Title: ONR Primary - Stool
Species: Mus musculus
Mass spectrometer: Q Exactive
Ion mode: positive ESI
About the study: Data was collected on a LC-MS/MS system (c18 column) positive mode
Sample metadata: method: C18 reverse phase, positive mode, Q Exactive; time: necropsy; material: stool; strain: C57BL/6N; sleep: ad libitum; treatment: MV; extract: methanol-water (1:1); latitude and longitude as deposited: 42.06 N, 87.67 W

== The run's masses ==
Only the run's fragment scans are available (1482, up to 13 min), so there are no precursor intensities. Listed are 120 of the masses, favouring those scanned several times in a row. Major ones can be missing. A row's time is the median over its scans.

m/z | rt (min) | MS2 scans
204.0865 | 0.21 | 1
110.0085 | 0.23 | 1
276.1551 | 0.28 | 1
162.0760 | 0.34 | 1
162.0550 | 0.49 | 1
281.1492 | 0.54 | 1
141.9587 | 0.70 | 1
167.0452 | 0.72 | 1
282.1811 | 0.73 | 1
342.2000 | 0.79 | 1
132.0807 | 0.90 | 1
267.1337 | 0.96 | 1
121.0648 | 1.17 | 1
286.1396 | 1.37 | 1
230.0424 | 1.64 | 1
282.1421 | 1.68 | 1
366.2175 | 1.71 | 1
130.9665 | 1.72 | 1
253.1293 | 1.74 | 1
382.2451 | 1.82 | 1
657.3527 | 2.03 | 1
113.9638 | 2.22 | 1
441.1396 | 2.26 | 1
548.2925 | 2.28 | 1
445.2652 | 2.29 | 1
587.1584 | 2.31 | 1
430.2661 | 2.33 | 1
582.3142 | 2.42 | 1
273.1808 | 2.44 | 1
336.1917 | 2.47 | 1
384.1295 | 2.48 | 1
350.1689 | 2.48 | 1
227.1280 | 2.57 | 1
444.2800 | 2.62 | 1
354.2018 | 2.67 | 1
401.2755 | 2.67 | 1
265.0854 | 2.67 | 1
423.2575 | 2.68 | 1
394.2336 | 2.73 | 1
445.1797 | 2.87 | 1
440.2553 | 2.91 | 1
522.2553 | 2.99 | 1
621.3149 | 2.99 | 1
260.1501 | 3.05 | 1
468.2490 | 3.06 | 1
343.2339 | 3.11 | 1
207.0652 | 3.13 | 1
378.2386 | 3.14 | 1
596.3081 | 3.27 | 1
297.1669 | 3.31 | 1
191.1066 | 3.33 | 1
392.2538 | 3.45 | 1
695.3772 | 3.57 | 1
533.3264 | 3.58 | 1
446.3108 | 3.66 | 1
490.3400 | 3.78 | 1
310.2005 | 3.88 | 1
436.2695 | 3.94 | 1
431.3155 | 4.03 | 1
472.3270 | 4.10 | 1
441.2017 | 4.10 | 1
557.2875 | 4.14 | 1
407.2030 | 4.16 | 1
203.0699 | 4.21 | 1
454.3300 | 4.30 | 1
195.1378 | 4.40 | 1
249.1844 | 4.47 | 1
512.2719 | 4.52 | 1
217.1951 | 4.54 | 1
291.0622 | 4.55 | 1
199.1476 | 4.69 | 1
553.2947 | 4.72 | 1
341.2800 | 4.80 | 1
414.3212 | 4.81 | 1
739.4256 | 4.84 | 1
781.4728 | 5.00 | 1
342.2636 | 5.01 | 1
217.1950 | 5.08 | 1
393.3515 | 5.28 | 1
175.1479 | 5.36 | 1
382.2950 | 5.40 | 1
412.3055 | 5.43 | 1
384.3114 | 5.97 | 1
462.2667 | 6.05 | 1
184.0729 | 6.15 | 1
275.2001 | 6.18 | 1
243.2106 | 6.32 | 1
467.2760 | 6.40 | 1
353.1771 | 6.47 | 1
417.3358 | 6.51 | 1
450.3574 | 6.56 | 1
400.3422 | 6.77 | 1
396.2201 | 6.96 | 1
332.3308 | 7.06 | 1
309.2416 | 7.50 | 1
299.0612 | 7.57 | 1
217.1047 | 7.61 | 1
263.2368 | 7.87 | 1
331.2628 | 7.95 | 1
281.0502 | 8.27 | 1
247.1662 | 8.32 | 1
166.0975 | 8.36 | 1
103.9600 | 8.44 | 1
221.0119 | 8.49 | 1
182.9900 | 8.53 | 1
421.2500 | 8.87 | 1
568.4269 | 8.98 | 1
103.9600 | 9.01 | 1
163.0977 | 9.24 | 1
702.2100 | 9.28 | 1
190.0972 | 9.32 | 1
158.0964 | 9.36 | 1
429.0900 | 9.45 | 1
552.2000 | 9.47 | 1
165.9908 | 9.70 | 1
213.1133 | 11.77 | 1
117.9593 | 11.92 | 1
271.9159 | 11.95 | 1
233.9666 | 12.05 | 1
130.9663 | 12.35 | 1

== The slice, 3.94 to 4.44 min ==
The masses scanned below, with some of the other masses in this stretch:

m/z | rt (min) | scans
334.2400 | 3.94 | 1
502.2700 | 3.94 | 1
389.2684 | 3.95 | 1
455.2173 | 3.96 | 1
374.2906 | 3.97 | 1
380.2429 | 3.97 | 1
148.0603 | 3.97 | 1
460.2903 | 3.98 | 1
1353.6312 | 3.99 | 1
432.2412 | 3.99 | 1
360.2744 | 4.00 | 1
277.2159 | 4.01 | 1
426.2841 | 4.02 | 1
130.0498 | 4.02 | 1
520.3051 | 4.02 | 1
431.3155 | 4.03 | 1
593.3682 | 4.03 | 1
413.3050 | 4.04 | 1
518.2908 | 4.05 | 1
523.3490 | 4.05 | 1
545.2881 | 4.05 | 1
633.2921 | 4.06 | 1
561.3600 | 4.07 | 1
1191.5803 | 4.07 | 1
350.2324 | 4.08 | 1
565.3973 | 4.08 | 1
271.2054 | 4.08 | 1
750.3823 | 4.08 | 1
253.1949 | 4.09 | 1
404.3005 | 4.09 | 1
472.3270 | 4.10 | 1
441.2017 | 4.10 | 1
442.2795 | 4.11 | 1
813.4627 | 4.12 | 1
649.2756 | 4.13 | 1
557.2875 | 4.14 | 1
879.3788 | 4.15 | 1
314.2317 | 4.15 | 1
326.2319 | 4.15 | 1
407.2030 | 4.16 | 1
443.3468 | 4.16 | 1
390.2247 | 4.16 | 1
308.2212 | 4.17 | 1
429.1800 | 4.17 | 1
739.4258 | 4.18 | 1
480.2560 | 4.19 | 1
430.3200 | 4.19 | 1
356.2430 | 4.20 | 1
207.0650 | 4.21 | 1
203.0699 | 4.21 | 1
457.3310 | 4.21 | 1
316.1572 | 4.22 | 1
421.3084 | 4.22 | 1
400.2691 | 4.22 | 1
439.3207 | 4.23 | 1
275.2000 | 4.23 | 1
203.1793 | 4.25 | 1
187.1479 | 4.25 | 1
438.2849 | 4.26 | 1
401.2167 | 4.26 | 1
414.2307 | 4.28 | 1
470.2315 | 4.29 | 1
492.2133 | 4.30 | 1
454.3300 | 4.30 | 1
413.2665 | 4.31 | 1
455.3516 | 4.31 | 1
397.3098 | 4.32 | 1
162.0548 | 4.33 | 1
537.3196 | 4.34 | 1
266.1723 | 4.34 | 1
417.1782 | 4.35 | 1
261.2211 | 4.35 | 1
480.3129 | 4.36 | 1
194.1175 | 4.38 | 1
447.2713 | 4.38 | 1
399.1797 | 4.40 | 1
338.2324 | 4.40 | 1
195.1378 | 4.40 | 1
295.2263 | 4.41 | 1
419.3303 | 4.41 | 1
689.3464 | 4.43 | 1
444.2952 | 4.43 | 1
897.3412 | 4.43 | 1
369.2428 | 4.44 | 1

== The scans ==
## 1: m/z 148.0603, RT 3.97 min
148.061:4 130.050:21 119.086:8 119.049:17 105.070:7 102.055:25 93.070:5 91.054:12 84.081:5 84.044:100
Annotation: [M+H]+ of C5H9NO4: glutamic acid, NC(CCC(=O)O)C(=O)O. Likely class: Carboxylic acids and derivatives.
Peak assignments:
  84.044 C4H6NO+ (loss of CH2O2 + H2O)
  102.055 C4H8NO2+ (loss of CH2O2)
  130.050 C5H8NO3+ (loss of H2O)
  148.061 C5H10NO4+ (precursor)
Candidates for C5H9NO4 [M+H]+, with the chance of each:
  91% glutamic acid, NC(CCC(=O)O)C(=O)O
  9% other

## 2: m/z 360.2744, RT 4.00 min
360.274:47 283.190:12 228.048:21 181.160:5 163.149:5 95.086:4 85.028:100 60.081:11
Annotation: Lipid: CAR 12:0;O (C19H37NO5, [M+H]+). The places of the oxygens and of any double bond are not determined.
Peak assignments:
  60.081 C3H10N+
  85.028 C4H5O2+
  95.086 C7H11+
  163.149 C12H19+
  181.160 C12H21O+
  283.190 C16H27O4+
  360.274 C19H38NO5+ (precursor)

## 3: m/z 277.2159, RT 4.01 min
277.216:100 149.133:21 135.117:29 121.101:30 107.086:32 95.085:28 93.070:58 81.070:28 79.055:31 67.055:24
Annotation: The ion is C18H29O2+.
Peak assignments:
  67.055 C5H7+
  79.055 C6H7+
  81.070 C6H9+
  93.070 C7H9+
  95.085 C7H11+
  107.086 C8H11+
  121.101 C9H13+
  135.117 C10H15+
  149.133 C11H17+
  277.216 C18H29O2+ (precursor)

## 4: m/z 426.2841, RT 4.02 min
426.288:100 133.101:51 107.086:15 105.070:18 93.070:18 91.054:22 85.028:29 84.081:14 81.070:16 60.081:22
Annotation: [M+H]+ of CAR 16:3;O2, C23H39NO6 (rule-based lipid annotation).
Peak assignments:
  60.081 C3H10N+
  81.070 C6H9+
  84.081 C5H10N+
  85.028 C4H5O2+
  91.054 C7H7+
  93.070 C7H9+
  105.070 C8H9+
  107.086 C8H11+
  133.101 C10H13+
  426.288 C23H40NO6+ (precursor)

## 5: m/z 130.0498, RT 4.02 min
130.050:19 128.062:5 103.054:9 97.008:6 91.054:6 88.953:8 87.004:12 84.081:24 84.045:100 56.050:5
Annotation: Appears at about the same time as scan 1, and together they fit one molecule, C5H9NO4, as [M+H]+ there and [M+H-H2O]+ here. That would make the ion C5H8NO3+.
Peak assignments:
  56.050 C3H6N+ (loss of C2H2O3)
  84.045 C4H6NO+ (loss of CH2O2)
  130.050 C5H8NO3+ (precursor)
Candidates, with the chance of each:
  34% Pyroglutamic acid, O=C1CCC(C(=O)O)N1 as [M+H]+
  9% glutamic acid, NC(CCC(=O)O)C(=O)O as [M+H-H2O]+
  57% other

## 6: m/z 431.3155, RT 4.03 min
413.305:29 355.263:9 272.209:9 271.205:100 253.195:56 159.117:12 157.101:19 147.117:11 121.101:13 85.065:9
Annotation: The ion is C27H43O4+. Likely class: Steroids and steroid derivatives.
Peak assignments:
  85.065 C5H9O+
  121.101 C9H13+
  147.117 C11H15+
  157.101 C12H13+
  159.117 C12H15+
  253.195 C19H25+
  271.205 C19H27O+
  355.263 C24H35O2+ (loss of C3H8O2)
  413.305 C27H41O3+ (loss of H2O)

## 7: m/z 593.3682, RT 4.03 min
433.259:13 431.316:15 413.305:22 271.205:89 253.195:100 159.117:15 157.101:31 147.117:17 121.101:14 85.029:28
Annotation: The ion is C33H53O9+. Likely class: Steroids and steroid derivatives.
Peak assignments:
  85.029 C4H5O2+
  121.101 C9H13+
  147.117 C11H15+
  157.101 C12H13+
  159.117 C12H15+
  253.195 C19H25+
  271.205 C19H27O+
  413.305 C27H41O3+
  431.316 C27H43O4+
  433.259 C25H37O6+

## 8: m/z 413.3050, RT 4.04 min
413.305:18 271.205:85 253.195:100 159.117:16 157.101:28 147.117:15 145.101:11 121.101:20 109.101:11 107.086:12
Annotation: The ion is C27H41O3+. Likely class: Steroids and steroid derivatives.
Peak assignments:
  107.086 C8H11+
  109.101 C8H13+
  121.101 C9H13+
  145.101 C11H13+
  147.117 C11H15+
  157.101 C12H13+
  159.117 C12H15+
  253.195 C19H25+
  271.205 C19H27O+
  413.305 C27H41O3+ (precursor)

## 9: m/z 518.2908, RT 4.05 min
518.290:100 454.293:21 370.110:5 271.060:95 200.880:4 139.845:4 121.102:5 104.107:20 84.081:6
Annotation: By mass alone: 104.107 C5H14NO+, 84.081 C5H10N+. Tentative formulas, best first: C32H40NO5+, score 0.18. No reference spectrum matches.

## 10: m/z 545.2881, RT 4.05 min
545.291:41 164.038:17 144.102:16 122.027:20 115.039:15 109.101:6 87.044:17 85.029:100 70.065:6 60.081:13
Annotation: By mass alone: 144.102 C7H14NO2+, 115.039 C5H7O3+, 109.101 C8H13+, 87.044 C4H7O2+, 85.029 C4H5O2+, 70.065 C4H8N+, 60.081 C3H10N+. Tentative formulas, best first: C26H45N2O8S+, score 0.20. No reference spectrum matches.

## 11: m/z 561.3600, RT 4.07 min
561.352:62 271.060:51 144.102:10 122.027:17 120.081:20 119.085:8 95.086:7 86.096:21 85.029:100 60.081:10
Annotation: By mass alone: 144.102 C7H14NO2+, 120.081 C8H10N+, 119.085 C9H11+, 95.086 C7H11+, 86.096 C5H12N+, 85.029 C4H5O2+, 60.081 C3H10N+. No formula scored well. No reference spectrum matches.

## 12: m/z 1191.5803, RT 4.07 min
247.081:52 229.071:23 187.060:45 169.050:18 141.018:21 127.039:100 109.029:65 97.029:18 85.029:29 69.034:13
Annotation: The ion is C57H91O26+.
Peak assignments:
  69.034 C4H5O+
  85.029 C4H5O2+
  97.029 C5H5O2+
  109.029 C6H5O2+
  127.039 C6H7O3+
  141.018 C6H5O4+
  169.050 C8H9O4+
  187.060 C8H11O5+
  229.071 C10H13O6+
  247.081 C10H15O7+

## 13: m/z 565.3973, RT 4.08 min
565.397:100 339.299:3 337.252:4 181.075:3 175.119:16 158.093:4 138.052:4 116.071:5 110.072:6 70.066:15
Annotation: By mass alone: 116.071 C5H10NO2+, 70.066 C4H8N+. No formula scored well. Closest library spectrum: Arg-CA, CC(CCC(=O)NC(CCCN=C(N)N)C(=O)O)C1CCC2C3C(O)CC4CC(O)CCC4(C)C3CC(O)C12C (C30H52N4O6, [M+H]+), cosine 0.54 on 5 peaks; too weak to name it.

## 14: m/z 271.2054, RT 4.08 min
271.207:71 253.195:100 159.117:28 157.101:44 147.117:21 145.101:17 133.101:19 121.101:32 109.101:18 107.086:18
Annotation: The ion is C19H27O+. Likely class: Steroids and steroid derivatives.
Peak assignments:
  107.086 C8H11+
  109.101 C8H13+
  121.101 C9H13+
  133.101 C10H13+
  145.101 C11H13+
  147.117 C11H15+
  157.101 C12H13+
  159.117 C12H15+
  253.195 C19H25+ (loss of H2O)
  271.207 C19H27O+ (precursor)

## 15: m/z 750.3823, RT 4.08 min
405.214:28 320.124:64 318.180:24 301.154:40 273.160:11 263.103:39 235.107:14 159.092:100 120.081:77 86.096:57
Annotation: Ion C38H52N7O9+, likely [M+H]+ of C38H51N7O9; structure open. Likely class: Polypeptides.
Peak assignments:
  86.096 C5H12N+
  120.081 C8H10N+
  159.092 C10H11N2+
  235.107 C12H15N2O3+
  273.160 C16H21N2O2+
  301.154 C17H21N2O3+
  318.180 C17H24N3O3+
  320.124 C15H18N3O5+
  405.214 C20H29N4O5+

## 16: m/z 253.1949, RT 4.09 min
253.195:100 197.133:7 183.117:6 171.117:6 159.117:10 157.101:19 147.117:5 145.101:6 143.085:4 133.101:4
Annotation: The ion is C19H25+.
Peak assignments:
  133.101 C10H13+
  143.085 C11H11+
  145.101 C11H13+
  147.117 C11H15+
  157.101 C12H13+ (loss of C7H12)
  159.117 C12H15+ (loss of C7H10)
  171.117 C13H15+ (loss of C6H10)
  183.117 C14H15+ (loss of C5H10)
  197.133 C15H17+ (loss of C4H8)
  253.195 C19H25+ (precursor)

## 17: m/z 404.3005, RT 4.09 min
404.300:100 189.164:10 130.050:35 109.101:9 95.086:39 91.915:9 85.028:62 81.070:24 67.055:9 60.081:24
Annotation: [M+H]+ of CAR 14:0;O2, C21H41NO6 (rule-based lipid annotation).
Peak assignments:
  60.081 C3H10N+
  67.055 C5H7+
  81.070 C6H9+
  85.028 C4H5O2+
  95.086 C7H11+
  109.101 C8H13+
  130.050 C5H8NO3+
  189.164 C14H21+
  404.300 C21H42NO6+ (precursor)

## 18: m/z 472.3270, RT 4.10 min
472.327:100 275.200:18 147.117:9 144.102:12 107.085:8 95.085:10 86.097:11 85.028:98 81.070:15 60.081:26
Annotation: Ion C25H46NO7+, likely [M+H]+ of C25H45NO7; structure open. Likely class: Fatty Acyls.
Peak assignments:
  60.081 C3H10N+
  81.070 C6H9+
  85.028 C4H5O2+
  86.097 C5H12N+
  95.085 C7H11+
  107.085 C8H11+
  144.102 C7H14NO2+
  147.117 C11H15+
  472.327 C25H46NO7+ (precursor)

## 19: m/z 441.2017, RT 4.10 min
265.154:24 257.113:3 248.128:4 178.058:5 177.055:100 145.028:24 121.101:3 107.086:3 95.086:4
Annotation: Level 3: C24H28N2O6 | [M+H]+ | Diferuloyl putrescine or isomer | COc1cc(C=CC(=O)NCCCCNC(=O)C=Cc2ccc(O)c(OC)c2)ccc1O. Class: Benzenoids > Phenols.
Peak assignments:
  145.028 C9H5O2+
  177.055 C10H9O3+
  248.128 C14H18NO3+
  265.154 C14H21N2O3+

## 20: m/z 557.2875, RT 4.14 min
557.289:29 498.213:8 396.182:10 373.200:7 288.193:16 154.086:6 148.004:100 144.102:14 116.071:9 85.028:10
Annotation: Tentative composition C25H46N2NaO8S+. Another ion of the same compound would help confirm this.
Peak assignments:
  85.028 C4H5O2+
  116.071 C5H10NO2+
  144.102 C7H14NO2+
  154.086 C8H12NO2+
  288.193 C16H27NNaO2+
  396.182 C18H31NNaO5S+
  498.213 C22H37NNaO8S+ (loss of C3H9N)
  557.289 C25H46N2NaO8S+ (precursor)

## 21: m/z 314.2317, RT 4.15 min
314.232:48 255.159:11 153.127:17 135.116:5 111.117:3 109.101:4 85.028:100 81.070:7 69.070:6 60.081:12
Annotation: acylcarnitine; CAR 10:1; C17H31NO4; [M+H]+.
Peak assignments:
  60.081 C3H10N+
  69.070 C5H9+
  81.070 C6H9+
  85.028 C4H5O2+
  135.116 C10H15+
  153.127 C10H17O+
  255.159 C14H23O4+ (loss of C3H9N)
  314.232 C17H32NO4+ (precursor)

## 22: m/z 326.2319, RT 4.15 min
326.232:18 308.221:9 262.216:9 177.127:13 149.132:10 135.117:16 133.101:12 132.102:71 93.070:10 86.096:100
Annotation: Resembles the [M+H]+ spectrum of JA-L-Ile (CCC=CCC1C(=O)CCC1CC(=O)NC(C(=O)O)C(C)CC, m/z 324.2169); the precursor differs by +H2. Likely C18H31NO4, observed as [M+H]+. Treat the relationship as a lead only.
Peak assignments:
  86.096 C5H12N+
  93.070 C7H9+
  132.102 C6H14NO2+
  133.101 C10H13+
  135.117 C10H15+
  149.132 C11H17+
  177.127 C12H17O+
  262.216 C17H28NO+ (loss of CH2O2 + H2O)
  308.221 C18H30NO3+ (loss of H2O)
  326.232 C18H32NO4+ (precursor)

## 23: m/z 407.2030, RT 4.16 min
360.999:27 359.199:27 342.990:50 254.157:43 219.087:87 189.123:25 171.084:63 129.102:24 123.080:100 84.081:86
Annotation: Ion C18H35N2O4S2+, likely [M+H]+ of C18H34N2O4S2; structure open. Likely class: Carboxylic acids and derivatives.
Peak assignments:
  84.081 C5H10N+
  123.080 C8H11O+
  129.102 C6H13N2O+
  171.084 C9H15OS+
  189.123 C8H17N2O3+
  219.087 C10H19OS2+
  254.157 C14H24NOS+
  359.199 C17H31N2O4S+ (loss of CH4S)
Candidates for C18H34N2O4S2 [M+H]+, with the chance of each:
  12% CSCCC(CCCCC(=O)NCCCCC(NC(C)=O)C(=O)O)SC (in silico)
  88% other

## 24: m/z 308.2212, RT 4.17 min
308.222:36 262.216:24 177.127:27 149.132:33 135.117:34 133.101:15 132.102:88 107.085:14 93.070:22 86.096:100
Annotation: Appears at about the same time as scan 22, and the two masses fit one molecule, C18H31NO4, as [M+H]+ there and [M+H-H2O]+ here. The ion is then C18H30NO3+.
Peak assignments:
  86.096 C5H12N+
  93.070 C7H9+
  107.085 C8H11+
  132.102 C6H14NO2+
  133.101 C10H13+
  135.117 C10H15+
  149.132 C11H17+
  177.127 C12H17O+
  262.216 C17H28NO+ (loss of CH2O2)
  308.222 C18H30NO3+ (precursor)

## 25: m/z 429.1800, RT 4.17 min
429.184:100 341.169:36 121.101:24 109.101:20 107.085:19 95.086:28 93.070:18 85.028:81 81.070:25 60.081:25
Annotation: By mass alone: 121.101 C9H13+, 109.101 C8H13+, 107.085 C8H11+, 95.086 C7H11+, 93.070 C7H9+, 85.028 C4H5O2+, 81.070 C6H9+, 60.081 C3H10N+. No formula scored well. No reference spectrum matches.

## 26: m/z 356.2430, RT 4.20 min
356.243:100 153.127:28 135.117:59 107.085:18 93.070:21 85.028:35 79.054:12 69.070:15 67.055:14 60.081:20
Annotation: Lipid: CAR 12:2;O (C19H33NO5, [M+H]+). Only the carbons, unsaturation and extra oxygens of the chain are known.
Peak assignments:
  60.081 C3H10N+
  67.055 C5H7+
  69.070 C5H9+
  79.054 C6H7+
  85.028 C4H5O2+
  93.070 C7H9+
  107.085 C8H11+
  135.117 C10H15+
  153.127 C10H17O+
  356.243 C19H34NO5+ (precursor)

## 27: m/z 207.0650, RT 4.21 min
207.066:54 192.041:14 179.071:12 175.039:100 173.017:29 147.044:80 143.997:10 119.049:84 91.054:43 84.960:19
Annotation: The ion is C11H11O4+.
Peak assignments:
  91.054 C7H7+
  119.049 C8H7O+ (loss of C3H4O3)
  147.044 C9H7O2+ (loss of C2H4O2)
  175.039 C10H7O3+ (loss of CH4O)
  179.071 C10H11O3+ (loss of CO)
  192.041 C10H8O4+•
  207.066 C11H11O4+ (precursor)

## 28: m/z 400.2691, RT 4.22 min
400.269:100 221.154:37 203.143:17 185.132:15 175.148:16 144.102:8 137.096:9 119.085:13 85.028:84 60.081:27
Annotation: Lipid: CAR 14:2;O2 (C21H37NO6, [M+H]+). Only the carbons, unsaturation and extra oxygens of the chain are known.
Peak assignments:
  60.081 C3H10N+
  85.028 C4H5O2+
  119.085 C9H11+
  137.096 C9H13O+
  144.102 C7H14NO2+
  175.148 C13H19+
  185.132 C14H17+
  203.143 C14H19O+
  221.154 C14H21O2+
  400.269 C21H38NO6+ (precursor)

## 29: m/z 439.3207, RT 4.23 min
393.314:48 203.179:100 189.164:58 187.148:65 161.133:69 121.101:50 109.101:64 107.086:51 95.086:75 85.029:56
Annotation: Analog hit: 3-Hydroxy-11-ursen-28,13-olide | CC1CCC23CCC4(C)C5(C)CCC6C(C)(C)C(O)CCC6(C)C5C=CC4(OC2=O)C3C1C | [M+H]+ | delta -16.0313 | -CH4. Ion C29H43O3+, neutral C29H42O3. The link is tentative.
Peak assignments:
  95.086 C7H11+
  107.086 C8H11+
  109.101 C8H13+
  121.101 C9H13+
  161.133 C12H17+
  187.148 C14H19+
  189.164 C14H21+
  203.179 C15H23+
  393.314 C28H41O+ (loss of CH2O2)

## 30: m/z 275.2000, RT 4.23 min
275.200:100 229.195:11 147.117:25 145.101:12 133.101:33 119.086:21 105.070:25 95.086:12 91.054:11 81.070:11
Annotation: The ion is C18H27O2+. Likely class: Fatty Acyls.
Peak assignments:
  81.070 C6H9+
  91.054 C7H7+
  95.086 C7H11+
  105.070 C8H9+
  119.086 C9H11+
  133.101 C10H13+
  145.101 C11H13+
  147.117 C11H15+
  229.195 C17H25+ (loss of CH2O2)
  275.200 C18H27O2+ (precursor)

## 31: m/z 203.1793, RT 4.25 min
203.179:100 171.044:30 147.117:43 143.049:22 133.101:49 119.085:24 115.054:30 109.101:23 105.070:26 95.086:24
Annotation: The ion is C15H23+.
Peak assignments:
  95.086 C7H11+
  105.070 C8H9+ (loss of C7H14)
  109.101 C8H13+ (loss of C7H10)
  119.085 C9H11+ (loss of C6H12)
  133.101 C10H13+ (loss of C5H10)
  147.117 C11H15+ (loss of C4H8)
  203.179 C15H23+ (precursor)

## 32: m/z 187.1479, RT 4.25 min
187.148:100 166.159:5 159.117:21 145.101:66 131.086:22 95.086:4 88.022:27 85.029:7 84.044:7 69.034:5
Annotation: The ion is C14H19+.
Peak assignments:
  95.086 C7H11+ (loss of C7H8)
  131.086 C10H11+ (loss of C4H8)
  145.101 C11H13+ (loss of C3H6)
  159.117 C12H15+ (loss of C2H4)
  187.148 C14H19+ (precursor)

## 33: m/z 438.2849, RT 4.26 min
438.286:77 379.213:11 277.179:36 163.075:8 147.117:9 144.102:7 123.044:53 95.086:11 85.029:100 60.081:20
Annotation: Fragments are those of a acylcarnitine. Mass fits CAR 17:4;O2, C24H39NO6, as [M+H]+.
Peak assignments:
  60.081 C3H10N+
  85.029 C4H5O2+
  95.086 C7H11+
  123.044 C7H7O2+
  144.102 C7H14NO2+
  147.117 C11H15+
  163.075 C10H11O2+
  277.179 C17H25O3+
  438.286 C24H40NO6+ (precursor)

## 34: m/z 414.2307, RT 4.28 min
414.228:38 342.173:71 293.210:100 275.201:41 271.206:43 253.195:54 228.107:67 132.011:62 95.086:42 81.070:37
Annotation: The ion is C21H36NO5S+.
Peak assignments:
  81.070 C6H9+
  95.086 C7H11+
  132.011 C4H6NO2S+
  253.195 C19H25+
  271.206 C19H27O+
  275.201 C18H27O2+
  293.210 C18H29O3+
  342.173 C17H28NO4S+ (loss of C4H8O)
  414.228 C21H36NO5S+ (precursor)

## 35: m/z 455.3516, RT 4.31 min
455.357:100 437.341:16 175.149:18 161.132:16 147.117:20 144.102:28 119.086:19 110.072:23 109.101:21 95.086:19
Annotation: Precursor loses H2O to 437.341. By mass alone: 161.132 C12H17+, 147.117 C11H15+, 144.102 C7H14NO2+, 119.086 C9H11+, 109.101 C8H13+, 95.086 C7H11+. No formula scored well. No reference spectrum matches.

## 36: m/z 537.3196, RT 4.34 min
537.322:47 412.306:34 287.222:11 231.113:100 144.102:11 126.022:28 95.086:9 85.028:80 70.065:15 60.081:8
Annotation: Ion C25H49N2O8S+, likely [M+H]+ of C25H48N2O8S; structure open. This scan alone may not settle the call.
Peak assignments:
  60.081 C3H10N+
  70.065 C4H8N+
  85.028 C4H5O2+
  95.086 C7H11+
  126.022 C2H8NO3S+
  144.102 C7H14NO2+
  231.113 C13H15N2O2+
  287.222 C16H31O4+
  412.306 C23H42NO5+
  537.322 C25H49N2O8S+ (precursor)
Candidates for C25H48N2O8S [M+H]+, with the chance of each:
  17% C[N+](C)(C)CC(CC(=O)[O-])OC(=O)CCCCCCCCCCCCCCC(=O)NCCS(=O)(=O)O (in silico)
  83% other

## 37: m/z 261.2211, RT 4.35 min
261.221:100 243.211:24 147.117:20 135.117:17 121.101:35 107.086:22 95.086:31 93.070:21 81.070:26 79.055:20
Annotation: The ion is C18H29O+.
Peak assignments:
  79.055 C6H7+
  81.070 C6H9+
  93.070 C7H9+
  95.086 C7H11+
  107.086 C8H11+
  121.101 C9H13+
  135.117 C10H15+
  147.117 C11H15+
  243.211 C18H27+ (loss of H2O)
  261.221 C18H29O+ (precursor)

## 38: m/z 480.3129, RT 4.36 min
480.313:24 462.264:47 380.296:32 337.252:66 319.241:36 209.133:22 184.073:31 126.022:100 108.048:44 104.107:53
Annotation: By mass alone: 104.107 C5H14NO+. Tentative formulas, best first: C27H46NO4S+, score 0.33. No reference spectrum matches.

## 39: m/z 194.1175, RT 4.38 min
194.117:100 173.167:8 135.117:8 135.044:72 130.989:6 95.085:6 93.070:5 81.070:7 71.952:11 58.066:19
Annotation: The ion is C11H16NO2+.
Peak assignments:
  58.066 C3H8N+
  81.070 C6H9+
  93.070 C7H9+
  95.085 C7H11+ (loss of C4H5NO2)
  135.044 C8H7O2+ (loss of C3H9N)
  135.117 C10H15+ (loss of CHNO2)
  194.117 C11H16NO2+ (precursor)

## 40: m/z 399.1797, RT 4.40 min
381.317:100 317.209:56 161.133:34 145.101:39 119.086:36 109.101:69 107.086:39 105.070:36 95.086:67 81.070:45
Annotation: Tentative composition C16H27N6O4S+. Another ion of the same compound would help confirm this.
Peak assignments:
  81.070 C6H9+
  95.086 C7H11+
  105.070 C8H9+
  107.086 C8H11+
  109.101 C8H13+
  119.086 C9H11+
  145.101 C11H13+
  161.133 C12H17+
  317.209 C16H25N6O+ (loss of H2O3S)

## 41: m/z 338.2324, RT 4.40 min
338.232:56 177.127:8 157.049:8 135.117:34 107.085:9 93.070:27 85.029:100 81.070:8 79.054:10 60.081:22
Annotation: The ion is C19H32NO4+.
Peak assignments:
  60.081 C3H10N+
  79.054 C6H7+
  81.070 C6H9+
  85.029 C4H5O2+
  93.070 C7H9+
  107.085 C8H11+
  135.117 C10H15+
  157.049 C7H9O4+
  177.127 C12H17O+
  338.232 C19H32NO4+ (precursor)

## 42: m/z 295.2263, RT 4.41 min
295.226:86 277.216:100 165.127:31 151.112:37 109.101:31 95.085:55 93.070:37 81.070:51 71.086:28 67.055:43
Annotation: The ion is C18H31O3+.
Peak assignments:
  67.055 C5H7+
  71.086 C5H11+
  81.070 C6H9+
  93.070 C7H9+
  95.085 C7H11+
  109.101 C8H13+
  151.112 C10H15O+
  165.127 C11H17O+
  277.216 C18H29O2+ (loss of H2O)
  295.226 C18H31O3+ (precursor)

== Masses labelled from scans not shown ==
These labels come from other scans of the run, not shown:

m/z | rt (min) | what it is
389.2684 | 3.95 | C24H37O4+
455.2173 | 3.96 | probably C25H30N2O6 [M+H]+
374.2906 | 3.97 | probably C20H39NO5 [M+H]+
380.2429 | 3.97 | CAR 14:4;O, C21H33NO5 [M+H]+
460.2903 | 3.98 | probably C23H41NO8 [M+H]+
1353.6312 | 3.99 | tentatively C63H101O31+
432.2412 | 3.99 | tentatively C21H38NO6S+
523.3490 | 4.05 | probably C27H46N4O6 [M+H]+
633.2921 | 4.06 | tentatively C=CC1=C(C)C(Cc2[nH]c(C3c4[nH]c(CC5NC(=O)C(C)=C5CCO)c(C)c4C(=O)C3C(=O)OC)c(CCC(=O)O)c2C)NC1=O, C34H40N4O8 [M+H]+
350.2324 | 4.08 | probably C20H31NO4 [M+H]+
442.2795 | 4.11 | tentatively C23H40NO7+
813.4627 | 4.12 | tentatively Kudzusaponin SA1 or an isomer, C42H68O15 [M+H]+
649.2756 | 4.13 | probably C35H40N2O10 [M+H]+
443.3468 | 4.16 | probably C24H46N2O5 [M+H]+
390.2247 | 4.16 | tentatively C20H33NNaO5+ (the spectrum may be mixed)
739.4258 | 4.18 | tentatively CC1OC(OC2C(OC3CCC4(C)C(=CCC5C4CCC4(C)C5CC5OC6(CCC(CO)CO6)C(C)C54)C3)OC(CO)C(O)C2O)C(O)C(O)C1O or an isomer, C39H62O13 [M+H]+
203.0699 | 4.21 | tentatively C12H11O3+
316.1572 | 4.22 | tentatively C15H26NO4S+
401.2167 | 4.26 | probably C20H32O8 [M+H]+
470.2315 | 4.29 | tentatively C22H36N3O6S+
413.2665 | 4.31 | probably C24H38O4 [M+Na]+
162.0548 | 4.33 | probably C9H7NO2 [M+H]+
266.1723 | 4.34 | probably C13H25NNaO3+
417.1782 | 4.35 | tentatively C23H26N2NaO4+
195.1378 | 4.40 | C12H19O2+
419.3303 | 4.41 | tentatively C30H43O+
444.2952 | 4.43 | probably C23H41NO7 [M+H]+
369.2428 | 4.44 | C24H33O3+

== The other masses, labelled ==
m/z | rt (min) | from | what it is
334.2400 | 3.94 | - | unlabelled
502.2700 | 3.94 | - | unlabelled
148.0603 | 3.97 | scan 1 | glutamic acid, C5H9NO4 [M+H]+
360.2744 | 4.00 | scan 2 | CAR 12:0;O, C19H37NO5 [M+H]+
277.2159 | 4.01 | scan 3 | C18H29O2+
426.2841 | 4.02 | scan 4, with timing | CAR 16:3;O2, C23H39NO6 [M+H]+, though it may just be [M+Na]+ of the molecule that gives 404.3005 (CAR 14:0;O2)
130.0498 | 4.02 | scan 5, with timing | probably [M+H-H2O]+ of the molecule that gives 148.0603 (glutamic acid)
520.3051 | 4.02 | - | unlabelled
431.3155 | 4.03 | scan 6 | C27H43O4+
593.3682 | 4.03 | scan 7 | C33H53O9+
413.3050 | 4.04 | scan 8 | C27H41O3+
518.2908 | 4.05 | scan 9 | unlabelled
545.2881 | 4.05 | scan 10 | unlabelled
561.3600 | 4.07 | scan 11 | unlabelled
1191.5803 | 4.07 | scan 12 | C57H91O26+
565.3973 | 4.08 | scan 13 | unlabelled
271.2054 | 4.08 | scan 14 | C19H27O+
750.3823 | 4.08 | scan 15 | probably C38H51N7O9 [M+H]+
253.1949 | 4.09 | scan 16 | C19H25+
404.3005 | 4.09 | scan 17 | CAR 14:0;O2, C21H41NO6 [M+H]+
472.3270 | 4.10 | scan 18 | probably C25H45NO7 [M+H]+
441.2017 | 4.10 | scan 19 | tentatively Diferuloyl putrescine or an isomer, C24H28N2O6 [M+H]+
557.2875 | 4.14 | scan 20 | tentatively C25H46N2NaO8S+
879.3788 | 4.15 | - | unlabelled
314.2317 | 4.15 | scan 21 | CAR 10:1, C17H31NO4 [M+H]+
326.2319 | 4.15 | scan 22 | probably C18H31NO4 [M+H]+
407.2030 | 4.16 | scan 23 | probably C18H34N2O4S2 [M+H]+
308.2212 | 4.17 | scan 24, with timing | probably [M+H-H2O]+ of the molecule that gives 326.2319 (C18H31NO4)
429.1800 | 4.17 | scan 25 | unlabelled
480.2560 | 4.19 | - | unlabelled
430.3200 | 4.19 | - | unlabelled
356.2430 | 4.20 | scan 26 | CAR 12:2;O, C19H33NO5 [M+H]+
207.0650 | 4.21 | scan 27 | C11H11O4+
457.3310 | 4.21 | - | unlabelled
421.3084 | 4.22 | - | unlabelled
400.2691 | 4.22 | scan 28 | CAR 14:2;O2, C21H37NO6 [M+H]+
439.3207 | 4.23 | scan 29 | probably C29H42O3 [M+H]+
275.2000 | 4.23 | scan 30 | C18H27O2+
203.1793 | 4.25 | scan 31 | C15H23+
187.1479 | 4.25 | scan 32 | C14H19+
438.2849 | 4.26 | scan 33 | CAR 17:4;O2, C24H39NO6 [M+H]+
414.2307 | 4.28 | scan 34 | C21H36NO5S+
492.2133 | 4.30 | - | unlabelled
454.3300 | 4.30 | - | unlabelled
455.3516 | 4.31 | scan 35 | unlabelled
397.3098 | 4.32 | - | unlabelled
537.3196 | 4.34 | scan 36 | probably C25H48N2O8S [M+H]+
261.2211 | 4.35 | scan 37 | C18H29O+
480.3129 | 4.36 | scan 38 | unlabelled
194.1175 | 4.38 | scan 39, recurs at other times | C11H16NO2+ (perhaps background, or a peak's tail)
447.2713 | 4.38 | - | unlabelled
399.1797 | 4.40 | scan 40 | tentatively C16H27N6O4S+
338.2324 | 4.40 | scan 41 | C19H32NO4+
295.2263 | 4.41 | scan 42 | C18H31O3+
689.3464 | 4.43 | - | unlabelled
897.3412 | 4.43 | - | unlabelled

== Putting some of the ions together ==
- At 3.97 min, 2 masses probably come from one molecule, glutamic acid (C5H9NO4): 148.0603 [M+H]+ and 130.0498 [M+H-H2O]+.
- At 4.15 min, 2 masses probably come from one molecule, C18H31NO4: 326.2319 [M+H]+ and 308.2212 [M+H-H2O]+.